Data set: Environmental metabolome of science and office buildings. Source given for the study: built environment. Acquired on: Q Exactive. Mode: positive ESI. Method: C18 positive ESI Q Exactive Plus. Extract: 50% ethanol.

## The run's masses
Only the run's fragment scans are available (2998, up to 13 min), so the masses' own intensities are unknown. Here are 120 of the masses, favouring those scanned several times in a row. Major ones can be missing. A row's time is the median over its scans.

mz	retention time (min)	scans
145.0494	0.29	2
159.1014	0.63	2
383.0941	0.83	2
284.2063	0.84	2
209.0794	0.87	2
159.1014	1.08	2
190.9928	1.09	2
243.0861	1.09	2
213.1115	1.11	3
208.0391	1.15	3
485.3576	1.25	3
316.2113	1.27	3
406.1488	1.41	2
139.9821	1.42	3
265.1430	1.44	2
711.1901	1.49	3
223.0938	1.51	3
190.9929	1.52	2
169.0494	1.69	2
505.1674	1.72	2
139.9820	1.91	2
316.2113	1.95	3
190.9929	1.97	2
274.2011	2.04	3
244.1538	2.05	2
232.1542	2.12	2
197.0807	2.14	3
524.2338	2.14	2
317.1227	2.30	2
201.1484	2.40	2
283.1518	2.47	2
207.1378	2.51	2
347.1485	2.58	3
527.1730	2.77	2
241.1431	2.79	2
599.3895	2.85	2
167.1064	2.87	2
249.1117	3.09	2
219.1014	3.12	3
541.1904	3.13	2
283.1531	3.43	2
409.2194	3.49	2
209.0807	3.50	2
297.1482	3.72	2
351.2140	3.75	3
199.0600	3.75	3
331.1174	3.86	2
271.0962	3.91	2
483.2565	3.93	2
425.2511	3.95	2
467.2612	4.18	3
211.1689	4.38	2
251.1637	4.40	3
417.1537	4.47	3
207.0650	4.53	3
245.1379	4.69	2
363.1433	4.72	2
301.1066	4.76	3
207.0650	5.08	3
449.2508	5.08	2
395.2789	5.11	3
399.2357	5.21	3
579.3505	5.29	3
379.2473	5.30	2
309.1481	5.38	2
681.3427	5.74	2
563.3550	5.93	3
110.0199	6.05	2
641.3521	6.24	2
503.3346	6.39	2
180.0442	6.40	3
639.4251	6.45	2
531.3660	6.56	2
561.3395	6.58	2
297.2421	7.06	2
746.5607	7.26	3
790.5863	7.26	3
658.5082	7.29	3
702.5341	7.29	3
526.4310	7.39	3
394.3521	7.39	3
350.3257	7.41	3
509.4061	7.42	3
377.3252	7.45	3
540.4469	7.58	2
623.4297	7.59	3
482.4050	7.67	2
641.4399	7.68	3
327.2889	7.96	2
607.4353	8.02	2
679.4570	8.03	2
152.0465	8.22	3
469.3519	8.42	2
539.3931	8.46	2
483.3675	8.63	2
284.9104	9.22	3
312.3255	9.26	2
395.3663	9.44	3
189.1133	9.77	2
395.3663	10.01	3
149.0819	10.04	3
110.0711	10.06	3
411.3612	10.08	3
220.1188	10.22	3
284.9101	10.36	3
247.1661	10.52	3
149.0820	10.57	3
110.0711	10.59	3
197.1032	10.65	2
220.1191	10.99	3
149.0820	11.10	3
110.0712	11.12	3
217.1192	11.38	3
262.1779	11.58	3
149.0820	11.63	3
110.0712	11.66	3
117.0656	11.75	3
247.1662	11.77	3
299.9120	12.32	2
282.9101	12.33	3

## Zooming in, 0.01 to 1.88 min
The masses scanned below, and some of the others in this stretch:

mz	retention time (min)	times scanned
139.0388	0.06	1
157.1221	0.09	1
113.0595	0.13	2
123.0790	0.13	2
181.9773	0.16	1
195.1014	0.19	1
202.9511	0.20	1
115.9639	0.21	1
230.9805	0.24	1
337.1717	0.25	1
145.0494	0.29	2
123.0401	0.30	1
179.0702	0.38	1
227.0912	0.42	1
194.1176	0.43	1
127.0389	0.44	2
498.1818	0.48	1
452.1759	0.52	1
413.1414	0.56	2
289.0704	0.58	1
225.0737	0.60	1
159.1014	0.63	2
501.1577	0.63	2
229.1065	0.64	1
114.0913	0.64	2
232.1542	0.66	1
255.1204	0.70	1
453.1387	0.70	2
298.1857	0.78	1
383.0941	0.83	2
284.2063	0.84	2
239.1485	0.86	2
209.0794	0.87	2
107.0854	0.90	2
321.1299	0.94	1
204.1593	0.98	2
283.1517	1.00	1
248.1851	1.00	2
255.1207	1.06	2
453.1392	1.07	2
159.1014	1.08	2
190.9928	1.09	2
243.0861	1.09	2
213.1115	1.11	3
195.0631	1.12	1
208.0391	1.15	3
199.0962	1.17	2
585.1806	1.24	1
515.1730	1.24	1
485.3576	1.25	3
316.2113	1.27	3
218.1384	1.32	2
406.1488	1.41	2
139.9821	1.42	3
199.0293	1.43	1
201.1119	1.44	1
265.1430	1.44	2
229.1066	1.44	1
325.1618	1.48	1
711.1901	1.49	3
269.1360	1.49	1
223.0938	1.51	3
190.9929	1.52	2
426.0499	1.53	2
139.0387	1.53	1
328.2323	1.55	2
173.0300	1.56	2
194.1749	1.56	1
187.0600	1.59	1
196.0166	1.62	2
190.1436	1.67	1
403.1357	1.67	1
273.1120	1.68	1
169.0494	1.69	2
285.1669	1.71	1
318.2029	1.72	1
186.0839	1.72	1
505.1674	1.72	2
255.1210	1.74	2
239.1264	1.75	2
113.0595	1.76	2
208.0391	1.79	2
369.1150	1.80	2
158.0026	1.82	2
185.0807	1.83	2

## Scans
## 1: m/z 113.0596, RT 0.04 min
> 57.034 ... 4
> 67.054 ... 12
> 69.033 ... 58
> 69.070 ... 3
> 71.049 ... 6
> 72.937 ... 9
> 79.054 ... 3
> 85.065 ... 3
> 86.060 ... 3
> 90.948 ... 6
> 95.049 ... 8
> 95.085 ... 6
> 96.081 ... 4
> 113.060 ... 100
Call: Ion formula C6H9O2+; adduct and structure open. (p = 1.00).
Annotated peaks: m/z 113.060 C6H9O2+ precursor | m/z 95.049 C6H7O+ | m/z 85.065 C5H9O+ | m/z 71.049 C4H7O+ | m/z 69.070 C5H9+ | m/z 69.033 C4H5O+ | m/z 67.054 C5H7+ | m/z 57.034 C3H5O+
Structure candidates for C6H10O3 [M+H-H2O]+, most likely first: 14% (Hydroxyethyl)methacrylate, C=C(C)C(=O)OCCO | 86% something else

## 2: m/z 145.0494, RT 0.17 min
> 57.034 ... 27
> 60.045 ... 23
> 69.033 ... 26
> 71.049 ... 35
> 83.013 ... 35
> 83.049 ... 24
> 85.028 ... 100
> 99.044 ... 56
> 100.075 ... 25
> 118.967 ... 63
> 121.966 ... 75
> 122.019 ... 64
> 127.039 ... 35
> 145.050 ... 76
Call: Ion formula C6H9O4+; adduct and structure open. (p = 1.00).
Annotated peaks: m/z 145.050 C6H9O4+ precursor | m/z 127.039 C6H7O3+ | m/z 99.044 C5H7O2+ | m/z 85.028 C4H5O2+ | m/z 83.049 C5H7O+ | m/z 83.013 C4H3O2+ | m/z 71.049 C4H7O+ | m/z 69.033 C4H5O+ | m/z 57.034 C3H5O+

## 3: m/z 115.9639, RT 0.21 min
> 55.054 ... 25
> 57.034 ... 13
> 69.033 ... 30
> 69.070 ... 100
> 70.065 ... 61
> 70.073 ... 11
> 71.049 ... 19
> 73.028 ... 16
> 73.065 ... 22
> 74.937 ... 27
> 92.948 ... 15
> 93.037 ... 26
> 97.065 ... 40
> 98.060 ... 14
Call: No confident match or formula.

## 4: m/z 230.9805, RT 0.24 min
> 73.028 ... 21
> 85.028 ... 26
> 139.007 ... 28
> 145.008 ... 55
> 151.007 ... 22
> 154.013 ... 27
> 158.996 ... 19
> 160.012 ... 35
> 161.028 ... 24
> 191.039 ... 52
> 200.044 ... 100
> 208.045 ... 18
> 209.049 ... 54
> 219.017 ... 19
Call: Small ions: 73.028 C3H5O2+.

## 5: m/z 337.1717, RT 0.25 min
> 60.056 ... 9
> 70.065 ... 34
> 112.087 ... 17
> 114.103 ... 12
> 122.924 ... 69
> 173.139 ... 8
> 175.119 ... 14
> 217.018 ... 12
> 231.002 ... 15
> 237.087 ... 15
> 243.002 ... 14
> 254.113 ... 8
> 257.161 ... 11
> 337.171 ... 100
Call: Ion C12H25N4O7+, likely [M+H]+ of C12H24N4O7; structure open. This scan alone may not settle the call. (p = 0.79).
Annotated peaks: m/z 337.171 C12H25N4O7+ precursor | m/z 257.161 C11H21N4O3+ | m/z 254.113 C11H16N3O4+ | m/z 237.087 C11H13N2O4+ | m/z 175.119 C6H15N4O2+ | m/z 173.139 C7H17N4O+ | m/z 114.103 C5H12N3+ | m/z 112.087 C5H10N3+ | m/z 70.065 C4H8N+

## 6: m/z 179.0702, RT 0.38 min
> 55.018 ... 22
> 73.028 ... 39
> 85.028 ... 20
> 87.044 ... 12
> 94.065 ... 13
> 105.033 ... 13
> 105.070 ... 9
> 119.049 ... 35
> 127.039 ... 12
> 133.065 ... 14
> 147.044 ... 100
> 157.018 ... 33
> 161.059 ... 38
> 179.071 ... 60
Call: Ion formula C10H11O3+; adduct and structure open. (p = 1.00).
Annotated peaks: m/z 179.071 C10H11O3+ precursor | m/z 161.059 C10H9O2+ | m/z 147.044 C9H7O2+ | m/z 133.065 C9H9O+ | m/z 127.039 C6H7O3+ | m/z 119.049 C8H7O+ | m/z 105.070 C8H9+ | m/z 105.033 C7H5O+ | m/z 87.044 C4H7O2+ | m/z 85.028 C4H5O2+ | m/z 73.028 C3H5O2+ | m/z 55.018 C3H3O+

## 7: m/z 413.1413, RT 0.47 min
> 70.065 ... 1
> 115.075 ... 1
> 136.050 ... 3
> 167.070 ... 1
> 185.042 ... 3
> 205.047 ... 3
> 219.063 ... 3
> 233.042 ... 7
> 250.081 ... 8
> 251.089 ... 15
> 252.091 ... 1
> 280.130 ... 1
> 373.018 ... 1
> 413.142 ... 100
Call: Ion C17H26NaO10+, likely [M+Na]+ of C17H26O10; structure open. (p = 0.96).
Annotated peaks: m/z 413.142 C17H26NaO10+ precursor | m/z 251.089 C11H16NaO5+ | m/z 250.081 C11H15NaO5+• | m/z 233.042 C10H10NaO5+ | m/z 219.063 C10H12NaO4+ | m/z 205.047 C9H10NaO4+ | m/z 185.042 C6H10NaO5+ | m/z 167.070 C9H11O3+

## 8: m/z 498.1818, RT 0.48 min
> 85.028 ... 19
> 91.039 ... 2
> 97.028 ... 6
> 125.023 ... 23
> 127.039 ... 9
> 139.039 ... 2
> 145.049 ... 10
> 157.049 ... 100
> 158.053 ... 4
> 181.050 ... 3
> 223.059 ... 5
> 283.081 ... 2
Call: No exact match. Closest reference: Orcinol gentiobioside, Cc1cc(O)cc(OC2OC(COC3OC(CO)C(O)C(O)C3O)C(O)C(O)C2O)c1 ([M+NH4]+ 466.1919), shifted by +31.9898 (+O2). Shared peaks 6, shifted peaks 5. Ion C19H32NO14+, neutral C19H28O14. The link is tentative.
Annotated peaks: m/z 223.059 C11H11O5+ | m/z 181.050 C9H9O4+ | m/z 157.049 C7H9O4+ | m/z 145.049 C6H9O4+ | m/z 139.039 C7H7O3+ | m/z 127.039 C6H7O3+ | m/z 97.028 C5H5O2+ | m/z 85.028 C4H5O2+

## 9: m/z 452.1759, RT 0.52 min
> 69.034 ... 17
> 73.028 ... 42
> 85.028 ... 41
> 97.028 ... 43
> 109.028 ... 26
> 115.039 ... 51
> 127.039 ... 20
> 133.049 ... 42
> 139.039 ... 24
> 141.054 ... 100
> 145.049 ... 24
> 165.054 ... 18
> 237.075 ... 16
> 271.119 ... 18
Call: Ion C18H30NO12+, likely [M+NH4]+ of C18H26O12; structure open. (p = 0.97).
Annotated peaks: m/z 237.075 C12H13O5+ | m/z 165.054 C9H9O3+ | m/z 145.049 C6H9O4+ | m/z 141.054 C7H9O3+ | m/z 139.039 C7H7O3+ | m/z 133.049 C5H9O4+ | m/z 127.039 C6H7O3+ | m/z 115.039 C5H7O3+ | m/z 109.028 C6H5O2+ | m/z 97.028 C5H5O2+ | m/z 85.028 C4H5O2+ | m/z 73.028 C3H5O2+ | m/z 69.034 C4H5O+

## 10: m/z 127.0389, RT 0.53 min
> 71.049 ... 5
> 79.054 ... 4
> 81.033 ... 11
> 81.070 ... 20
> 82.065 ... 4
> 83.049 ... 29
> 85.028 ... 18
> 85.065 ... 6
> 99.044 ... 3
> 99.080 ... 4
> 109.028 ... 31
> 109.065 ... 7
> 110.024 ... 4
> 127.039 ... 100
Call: Ion formula C6H7O3+; adduct and structure open. (p = 1.00).
Annotated peaks: m/z 127.039 C6H7O3+ precursor | m/z 109.028 C6H5O2+ | m/z 99.044 C5H7O2+ | m/z 85.028 C4H5O2+ | m/z 83.049 C5H7O+ | m/z 81.033 C5H5O+ | m/z 71.049 C4H7O+

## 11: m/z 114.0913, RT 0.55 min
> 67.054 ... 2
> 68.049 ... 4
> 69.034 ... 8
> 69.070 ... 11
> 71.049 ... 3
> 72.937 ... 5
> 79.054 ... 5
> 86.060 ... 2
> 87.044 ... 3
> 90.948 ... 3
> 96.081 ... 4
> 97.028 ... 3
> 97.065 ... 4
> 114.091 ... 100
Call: Ion formula C6H12NO+; adduct and structure open. (p = 1.00).
Annotated peaks: m/z 114.091 C6H12NO+ precursor | m/z 97.065 C6H9O+ | m/z 96.081 C6H10N+ | m/z 86.060 C4H8NO+ | m/z 79.054 C6H7+ | m/z 71.049 C4H7O+ | m/z 69.070 C5H9+ | m/z 69.034 C4H5O+ | m/z 68.049 C4H6N+ | m/z 67.054 C5H7+

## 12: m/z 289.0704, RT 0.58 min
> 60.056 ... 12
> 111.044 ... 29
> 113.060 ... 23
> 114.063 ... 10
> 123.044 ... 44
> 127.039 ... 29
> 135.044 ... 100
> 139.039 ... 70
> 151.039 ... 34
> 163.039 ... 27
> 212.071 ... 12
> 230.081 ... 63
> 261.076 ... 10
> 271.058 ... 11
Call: Ion C15H13O6+, likely [M+H]+ of C15H12O6; structure open. (p = 0.99).
Annotated peaks: m/z 261.076 C14H13O5+ | m/z 163.039 C9H7O3+ | m/z 151.039 C8H7O3+ | m/z 139.039 C7H7O3+ | m/z 135.044 C8H7O2+ | m/z 127.039 C6H7O3+ | m/z 123.044 C7H7O2+ | m/z 111.044 C6H7O2+
Structure candidates for C15H12O6 [M+H]+, most likely first: 7% 2-(2,6-dihydroxyphenyl)-5,7-dihydroxy-4H-chromen-3-one, O=C1Cc2c(O)cc(O)cc2OC1c1c(O)cccc1O | 6% Oc1ccc2c(c1)OC1c3c(O)cc(O)cc3OC2C1O | 4% O=C1C=CC(C2Oc3cc(O)cc(O)c3CC2O)=CC1=O | 83% something else

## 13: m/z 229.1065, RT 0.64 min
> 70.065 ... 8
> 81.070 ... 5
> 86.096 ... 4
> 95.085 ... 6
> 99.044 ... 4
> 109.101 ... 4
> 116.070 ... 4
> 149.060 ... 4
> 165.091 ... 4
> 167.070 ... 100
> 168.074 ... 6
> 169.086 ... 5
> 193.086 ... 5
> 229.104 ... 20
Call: Ion C11H17O5+, likely [M+H]+ of C11H16O5; structure open. (p = 0.82).
Annotated peaks: m/z 229.104 C11H17O5+ precursor | m/z 193.086 C11H13O3+ | m/z 169.086 C9H13O3+ | m/z 167.070 C9H11O3+ | m/z 99.044 C5H7O2+ | m/z 95.085 C7H11+ | m/z 81.070 C6H9+

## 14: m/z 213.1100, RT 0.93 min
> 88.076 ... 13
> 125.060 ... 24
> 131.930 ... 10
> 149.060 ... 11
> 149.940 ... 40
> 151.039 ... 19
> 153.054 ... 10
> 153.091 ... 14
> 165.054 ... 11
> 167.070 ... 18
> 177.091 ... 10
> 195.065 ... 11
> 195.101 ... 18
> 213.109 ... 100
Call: Best ion formula, uncertain: C9H18NaO4+. This spectrum alone may not be enough to confirm it.

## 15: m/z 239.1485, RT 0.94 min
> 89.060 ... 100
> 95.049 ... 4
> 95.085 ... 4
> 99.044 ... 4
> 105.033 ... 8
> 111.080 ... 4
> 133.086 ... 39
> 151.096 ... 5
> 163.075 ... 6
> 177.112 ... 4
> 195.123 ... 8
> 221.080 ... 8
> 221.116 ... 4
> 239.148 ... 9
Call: pentaethylene glycol, OCCOCCOCCOCCOCCO; C10H22O6, [M+H]+. No standard was run. (p = 0.91).
Annotated peaks: m/z 239.148 C10H23O6+ precursor | m/z 195.123 C8H19O5+ | m/z 177.112 C8H17O4+ (piece *CCOCCOCCOCCO) | m/z 151.096 C6H15O4+ (piece *OCCOCCOCCO) | m/z 133.086 C6H13O3+ (piece *CCOCCOCCO) | m/z 111.080 C7H11O+ | m/z 105.033 C7H5O+ | m/z 95.049 C6H7O+ | m/z 89.060 C4H9O2+ (piece *CCOCCO)
Structure candidates for C10H22O6 [M+H]+, most likely first: 91% pentaethylene glycol, OCCOCCOCCOCCOCCO | 9% something else

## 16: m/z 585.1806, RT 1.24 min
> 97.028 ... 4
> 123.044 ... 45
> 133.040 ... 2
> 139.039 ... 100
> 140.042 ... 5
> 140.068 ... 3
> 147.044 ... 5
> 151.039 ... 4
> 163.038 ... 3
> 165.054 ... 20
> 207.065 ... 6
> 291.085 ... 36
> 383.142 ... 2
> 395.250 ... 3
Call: Ion formula C26H33O15+; adduct and structure open. (p = 1.00). Likely class: Flavonoids.
Annotated peaks: m/z 291.085 C15H15O6+ | m/z 207.065 C11H11O4+ | m/z 165.054 C9H9O3+ | m/z 147.044 C9H7O2+ | m/z 139.039 C7H7O3+ | m/z 123.044 C7H7O2+

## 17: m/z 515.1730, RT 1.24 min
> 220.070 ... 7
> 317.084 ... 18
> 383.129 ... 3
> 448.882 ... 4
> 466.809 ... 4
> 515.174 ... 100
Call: Ion formula C21H32NaO13+; adduct and structure open. (p = 0.93).
Annotated peaks: m/z 515.174 C21H32NaO13+ precursor | m/z 317.084 C11H18NaO9+ | m/z 220.070 C10H13NaO4+•
Structure candidates for C21H32O13 [M+Na]+, most likely first: 15% COc1cc(C(O)CCO)ccc1OC1OC(CO)C(O)C(O)C1OC1OCC(O)(CO)C1O | 6% COc1cc(COC2OC(COC3OCC(O)(CO)C3O)C(O)C(O)C2O)cc(OC)c1OC | 79% something else

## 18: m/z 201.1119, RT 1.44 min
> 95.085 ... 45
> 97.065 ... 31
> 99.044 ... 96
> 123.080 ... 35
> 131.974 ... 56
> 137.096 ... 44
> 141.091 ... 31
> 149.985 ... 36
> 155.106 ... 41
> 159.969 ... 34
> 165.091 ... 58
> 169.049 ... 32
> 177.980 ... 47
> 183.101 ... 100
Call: Ion formula C10H17O4+; adduct and structure open. (p = 1.00).
Annotated peaks: m/z 183.101 C10H15O3+ | m/z 165.091 C10H13O2+ | m/z 155.106 C9H15O2+ | m/z 141.091 C8H13O2+ | m/z 137.096 C9H13O+ | m/z 123.080 C8H11O+ | m/z 99.044 C5H7O2+ | m/z 97.065 C6H9O+ | m/z 95.085 C7H11+

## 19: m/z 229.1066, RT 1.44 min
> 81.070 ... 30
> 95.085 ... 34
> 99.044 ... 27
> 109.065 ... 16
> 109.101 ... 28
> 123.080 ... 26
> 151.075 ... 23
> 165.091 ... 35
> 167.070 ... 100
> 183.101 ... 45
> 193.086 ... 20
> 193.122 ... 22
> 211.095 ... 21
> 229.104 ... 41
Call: Ion C11H17O5+, likely [M+H]+ of C11H16O5; structure open. (p = 0.97).
Annotated peaks: m/z 229.104 C11H17O5+ precursor | m/z 211.095 C11H15O4+ | m/z 193.086 C11H13O3+ | m/z 183.101 C10H15O3+ | m/z 167.070 C9H11O3+ | m/z 165.091 C10H13O2+ | m/z 151.075 C9H11O2+ | m/z 123.080 C8H11O+ | m/z 109.101 C8H13+ | m/z 109.065 C7H9O+ | m/z 99.044 C5H7O2+ | m/z 95.085 C7H11+ | m/z 81.070 C6H9+

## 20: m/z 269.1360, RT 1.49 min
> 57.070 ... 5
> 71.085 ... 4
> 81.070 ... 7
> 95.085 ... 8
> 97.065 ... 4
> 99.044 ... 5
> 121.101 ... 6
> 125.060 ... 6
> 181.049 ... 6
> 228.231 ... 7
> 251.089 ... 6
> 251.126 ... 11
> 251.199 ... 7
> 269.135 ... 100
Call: Ion formula C12H22NaO5+; adduct and structure open. Another ion of the same compound would help confirm this. (p = 0.92).
Annotated peaks: m/z 269.135 C12H22NaO5+ precursor | m/z 251.126 C12H20NaO4+ | m/z 125.060 C7H9O2+ | m/z 99.044 C5H7O2+ | m/z 97.065 C6H9O+ | m/z 95.085 C7H11+ | m/z 81.070 C6H9+ | m/z 71.085 C5H11+ | m/z 57.070 C4H9+

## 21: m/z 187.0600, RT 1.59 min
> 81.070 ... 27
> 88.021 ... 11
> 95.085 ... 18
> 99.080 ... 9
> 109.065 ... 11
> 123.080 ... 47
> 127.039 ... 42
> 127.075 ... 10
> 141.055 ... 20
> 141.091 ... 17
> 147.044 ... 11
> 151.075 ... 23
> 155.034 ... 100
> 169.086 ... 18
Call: Ion C8H11O5+, likely [M+H]+ of C8H10O5; structure open. (p = 0.81).
Annotated peaks: m/z 155.034 C7H7O4+ | m/z 141.055 C7H9O3+ | m/z 127.039 C6H7O3+ | m/z 109.065 C7H9O+ | m/z 99.080 C6H11O+ | m/z 81.070 C6H9+
Structure candidates for C8H10O5 [M+H]+, most likely first: 18% methyl 2-(3-methoxy-5-oxo-2H-furan-2-yl)acetate, COC(=O)CC1OC(=O)C=C1OC | 82% something else

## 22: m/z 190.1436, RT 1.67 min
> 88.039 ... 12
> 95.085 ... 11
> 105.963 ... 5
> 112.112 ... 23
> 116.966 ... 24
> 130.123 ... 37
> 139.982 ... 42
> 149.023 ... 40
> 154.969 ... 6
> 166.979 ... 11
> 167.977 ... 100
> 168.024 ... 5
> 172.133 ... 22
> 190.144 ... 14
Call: Ion C9H20NO3+, likely [M+H]+ of C9H19NO3; structure open. Some main peaks are unassigned, so the spectrum may be mixed.

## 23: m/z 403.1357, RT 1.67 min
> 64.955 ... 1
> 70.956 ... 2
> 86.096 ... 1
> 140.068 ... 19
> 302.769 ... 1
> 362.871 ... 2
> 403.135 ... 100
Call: Best ion formula, uncertain: C19H24NaO8+. Another ion of the same compound would help confirm this.

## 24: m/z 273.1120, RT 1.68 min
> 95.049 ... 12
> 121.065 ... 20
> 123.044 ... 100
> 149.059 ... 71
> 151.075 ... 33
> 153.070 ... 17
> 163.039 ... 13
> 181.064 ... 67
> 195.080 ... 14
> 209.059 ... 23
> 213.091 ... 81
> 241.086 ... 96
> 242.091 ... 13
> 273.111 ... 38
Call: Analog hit: Rhapontigenin | COc1ccc(C=Cc2cc(O)cc(O)c2)cc1O | [M+H]+ | delta +14.0157 | +CH2. (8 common, 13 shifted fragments) Likely C16H16O4, observed as [M+H]+. The scaffold is a hypothesis.
Annotated peaks: m/z 273.111 C16H17O4+ precursor | m/z 241.086 C15H13O3+ | m/z 213.091 C14H13O2+ | m/z 209.059 C14H9O2+ | m/z 195.080 C14H11O+ | m/z 181.064 C13H9O+ | m/z 163.039 C9H7O3+ | m/z 153.070 C12H9+ | m/z 151.075 C9H11O2+ | m/z 149.059 C9H9O2+ | m/z 123.044 C7H7O2+ | m/z 121.065 C8H9O+ | m/z 95.049 C6H7O+

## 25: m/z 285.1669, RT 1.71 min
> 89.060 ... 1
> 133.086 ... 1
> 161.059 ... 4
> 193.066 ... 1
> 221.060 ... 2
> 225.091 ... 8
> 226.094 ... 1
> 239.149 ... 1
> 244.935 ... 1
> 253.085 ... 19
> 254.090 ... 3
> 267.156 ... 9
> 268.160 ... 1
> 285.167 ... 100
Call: Mass differences fit H2O to 267.156. Small ions: 89.060 C4H9O2+.

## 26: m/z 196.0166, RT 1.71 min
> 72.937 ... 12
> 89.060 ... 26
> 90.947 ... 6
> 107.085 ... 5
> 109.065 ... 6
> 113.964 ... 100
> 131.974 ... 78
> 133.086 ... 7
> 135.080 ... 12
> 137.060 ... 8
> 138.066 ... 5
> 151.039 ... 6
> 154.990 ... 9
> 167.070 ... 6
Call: Probably not a sample metabolite as such: iron adduct ion, FeC6H10N3O+. (p = 0.52)

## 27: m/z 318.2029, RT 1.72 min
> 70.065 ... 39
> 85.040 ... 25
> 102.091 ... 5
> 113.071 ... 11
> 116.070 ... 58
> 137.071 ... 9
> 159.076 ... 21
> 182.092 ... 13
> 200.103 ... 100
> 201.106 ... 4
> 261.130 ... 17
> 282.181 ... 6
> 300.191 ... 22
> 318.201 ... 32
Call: Best ion formula, uncertain: C14H28N3O5+. (p = 0.51).
Annotated peaks: m/z 318.201 C14H28N3O5+ precursor | m/z 300.191 C14H26N3O4+ | m/z 282.181 C14H24N3O3+ | m/z 200.103 C8H14N3O3+ | m/z 159.076 C6H11N2O3+ | m/z 137.071 C7H9N2O+ | m/z 116.070 C5H10NO2+ | m/z 113.071 C5H9N2O+ | m/z 102.091 C5H12NO+ | m/z 85.040 C3H5N2O+ | m/z 70.065 C4H8N+

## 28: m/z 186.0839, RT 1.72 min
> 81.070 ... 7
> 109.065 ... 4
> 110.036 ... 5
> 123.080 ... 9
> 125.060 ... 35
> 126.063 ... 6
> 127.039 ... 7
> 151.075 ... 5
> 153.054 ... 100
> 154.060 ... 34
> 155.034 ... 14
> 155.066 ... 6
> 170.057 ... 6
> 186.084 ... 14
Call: Likely 3,4,5-Trimethoxyphenol, COc1cc(O)cc(OC)c1OC or a close isomer (C9H12O4, [M+H]+). (p = 0.73) Likely class: Phenols. The selected precursor is its M+1 isotope peak.

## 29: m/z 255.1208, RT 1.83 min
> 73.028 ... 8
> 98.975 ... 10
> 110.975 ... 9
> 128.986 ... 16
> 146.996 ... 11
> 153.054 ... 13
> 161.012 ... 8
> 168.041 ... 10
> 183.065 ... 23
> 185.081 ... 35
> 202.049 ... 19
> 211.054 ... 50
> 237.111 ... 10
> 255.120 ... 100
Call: Mass differences fit H2O to 237.111. Small ions: 153.054 C8H9O3+, 73.028 C3H5O2+.

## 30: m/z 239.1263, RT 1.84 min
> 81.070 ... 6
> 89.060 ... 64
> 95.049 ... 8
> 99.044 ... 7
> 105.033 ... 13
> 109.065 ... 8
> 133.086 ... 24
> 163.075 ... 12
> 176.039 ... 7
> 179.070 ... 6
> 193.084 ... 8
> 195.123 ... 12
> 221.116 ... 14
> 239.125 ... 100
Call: Mass differences fit H2O to 221.116, C2H6O to 193.084. Small ions: 133.086 C6H13O3+, 109.065 C7H9O+, 99.044 C5H7O2+, 95.049 C6H7O+, 89.060 C4H9O2+, 81.070 C6H9+.

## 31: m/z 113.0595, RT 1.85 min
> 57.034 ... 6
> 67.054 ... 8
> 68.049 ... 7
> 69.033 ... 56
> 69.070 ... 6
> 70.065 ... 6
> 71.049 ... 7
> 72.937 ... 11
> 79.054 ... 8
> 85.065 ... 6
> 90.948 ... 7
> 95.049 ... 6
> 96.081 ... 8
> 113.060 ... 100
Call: Mass differences fit H2O to 95.049, C2H2O to 71.049, CO2 to 69.070, CH2O2 to 67.054. Small ions: 95.049 C6H7O+, 85.065 C5H9O+, 79.054 C6H7+, 71.049 C4H7O+, 69.070 C5H9+, 69.033 C4H5O+, 68.049 C4H6N+, 67.054 C5H7+, 57.034 C3H5O+.

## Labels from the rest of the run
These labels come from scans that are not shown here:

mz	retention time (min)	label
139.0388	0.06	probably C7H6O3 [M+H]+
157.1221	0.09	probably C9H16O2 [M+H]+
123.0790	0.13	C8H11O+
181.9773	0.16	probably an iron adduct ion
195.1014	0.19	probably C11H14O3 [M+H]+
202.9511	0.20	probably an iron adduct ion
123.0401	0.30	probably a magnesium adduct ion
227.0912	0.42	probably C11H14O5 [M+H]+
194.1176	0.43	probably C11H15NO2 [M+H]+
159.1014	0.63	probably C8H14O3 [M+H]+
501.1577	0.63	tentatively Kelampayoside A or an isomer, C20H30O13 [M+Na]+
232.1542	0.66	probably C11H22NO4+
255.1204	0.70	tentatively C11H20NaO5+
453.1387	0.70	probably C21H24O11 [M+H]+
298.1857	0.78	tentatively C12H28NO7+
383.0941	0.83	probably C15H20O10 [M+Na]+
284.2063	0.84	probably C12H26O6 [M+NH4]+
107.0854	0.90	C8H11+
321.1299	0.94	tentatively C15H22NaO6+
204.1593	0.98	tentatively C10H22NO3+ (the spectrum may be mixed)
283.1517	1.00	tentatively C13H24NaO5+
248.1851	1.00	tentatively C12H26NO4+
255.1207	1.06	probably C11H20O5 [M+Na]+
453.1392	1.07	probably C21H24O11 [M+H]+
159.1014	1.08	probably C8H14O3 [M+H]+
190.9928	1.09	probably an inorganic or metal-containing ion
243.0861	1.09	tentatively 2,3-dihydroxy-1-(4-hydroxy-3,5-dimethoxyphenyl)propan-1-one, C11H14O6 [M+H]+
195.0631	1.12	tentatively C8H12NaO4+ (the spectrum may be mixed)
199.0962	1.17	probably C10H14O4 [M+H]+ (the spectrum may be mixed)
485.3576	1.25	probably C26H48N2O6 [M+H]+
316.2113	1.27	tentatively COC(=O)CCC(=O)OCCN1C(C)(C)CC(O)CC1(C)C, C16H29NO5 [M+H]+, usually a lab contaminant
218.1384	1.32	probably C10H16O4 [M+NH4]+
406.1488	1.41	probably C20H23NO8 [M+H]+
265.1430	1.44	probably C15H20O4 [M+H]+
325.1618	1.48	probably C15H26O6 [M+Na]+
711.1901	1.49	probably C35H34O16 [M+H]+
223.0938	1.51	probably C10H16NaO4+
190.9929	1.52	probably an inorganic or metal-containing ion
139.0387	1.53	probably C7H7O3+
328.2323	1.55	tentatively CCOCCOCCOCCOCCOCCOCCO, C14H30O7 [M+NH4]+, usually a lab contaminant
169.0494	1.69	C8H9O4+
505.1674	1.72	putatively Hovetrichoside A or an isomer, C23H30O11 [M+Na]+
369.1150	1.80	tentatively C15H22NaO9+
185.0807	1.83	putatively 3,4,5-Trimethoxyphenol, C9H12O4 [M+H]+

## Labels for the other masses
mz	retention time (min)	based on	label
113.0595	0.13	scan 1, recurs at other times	C6H9O2+ (perhaps background, or a peak's tail)
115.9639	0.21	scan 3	unknown
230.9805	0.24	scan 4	unknown
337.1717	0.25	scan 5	probably C12H24N4O7 [M+H]+
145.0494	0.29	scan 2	C6H9O4+
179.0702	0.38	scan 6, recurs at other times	C10H11O3+ (perhaps background, or a peak's tail)
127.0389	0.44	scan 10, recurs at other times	C6H7O3+ (perhaps background, or a peak's tail)
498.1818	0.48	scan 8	probably C19H28O14 [M+NH4]+
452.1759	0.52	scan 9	probably C18H26O12 [M+NH4]+
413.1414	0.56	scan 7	probably C17H26O10 [M+Na]+
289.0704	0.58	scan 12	probably C15H12O6 [M+H]+
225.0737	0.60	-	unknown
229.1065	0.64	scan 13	probably C11H16O5 [M+H]+
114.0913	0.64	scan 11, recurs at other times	C6H12NO+ (perhaps background, or a peak's tail)
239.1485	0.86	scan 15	pentaethylene glycol, C10H22O6 [M+H]+, usually a lab contaminant
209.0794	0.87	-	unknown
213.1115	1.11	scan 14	tentatively C9H18NaO4+
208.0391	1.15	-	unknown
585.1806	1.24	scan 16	C26H33O15+
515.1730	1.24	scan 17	C21H32NaO13+
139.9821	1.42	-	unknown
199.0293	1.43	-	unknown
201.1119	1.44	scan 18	C10H17O4+
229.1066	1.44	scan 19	probably C11H16O5 [M+H]+
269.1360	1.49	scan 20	probably C12H22NaO5+
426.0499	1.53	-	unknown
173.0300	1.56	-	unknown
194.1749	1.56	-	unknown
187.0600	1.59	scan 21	probably C8H10O5 [M+H]+
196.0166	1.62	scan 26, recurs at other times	probably an iron adduct ion (perhaps background, or a peak's tail)
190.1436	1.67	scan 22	probably C9H19NO3 [M+H]+ (the spectrum may be mixed)
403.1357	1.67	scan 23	tentatively C19H24NaO8+
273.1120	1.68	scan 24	probably C16H16O4 [M+H]+
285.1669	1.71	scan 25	unknown
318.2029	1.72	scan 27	tentatively C14H28N3O5+
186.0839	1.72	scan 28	perhaps an isotope peak of C9H13O4+
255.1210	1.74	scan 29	unknown
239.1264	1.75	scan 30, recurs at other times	unknown (perhaps background, or a peak's tail)
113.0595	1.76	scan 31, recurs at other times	unknown (perhaps background, or a peak's tail)
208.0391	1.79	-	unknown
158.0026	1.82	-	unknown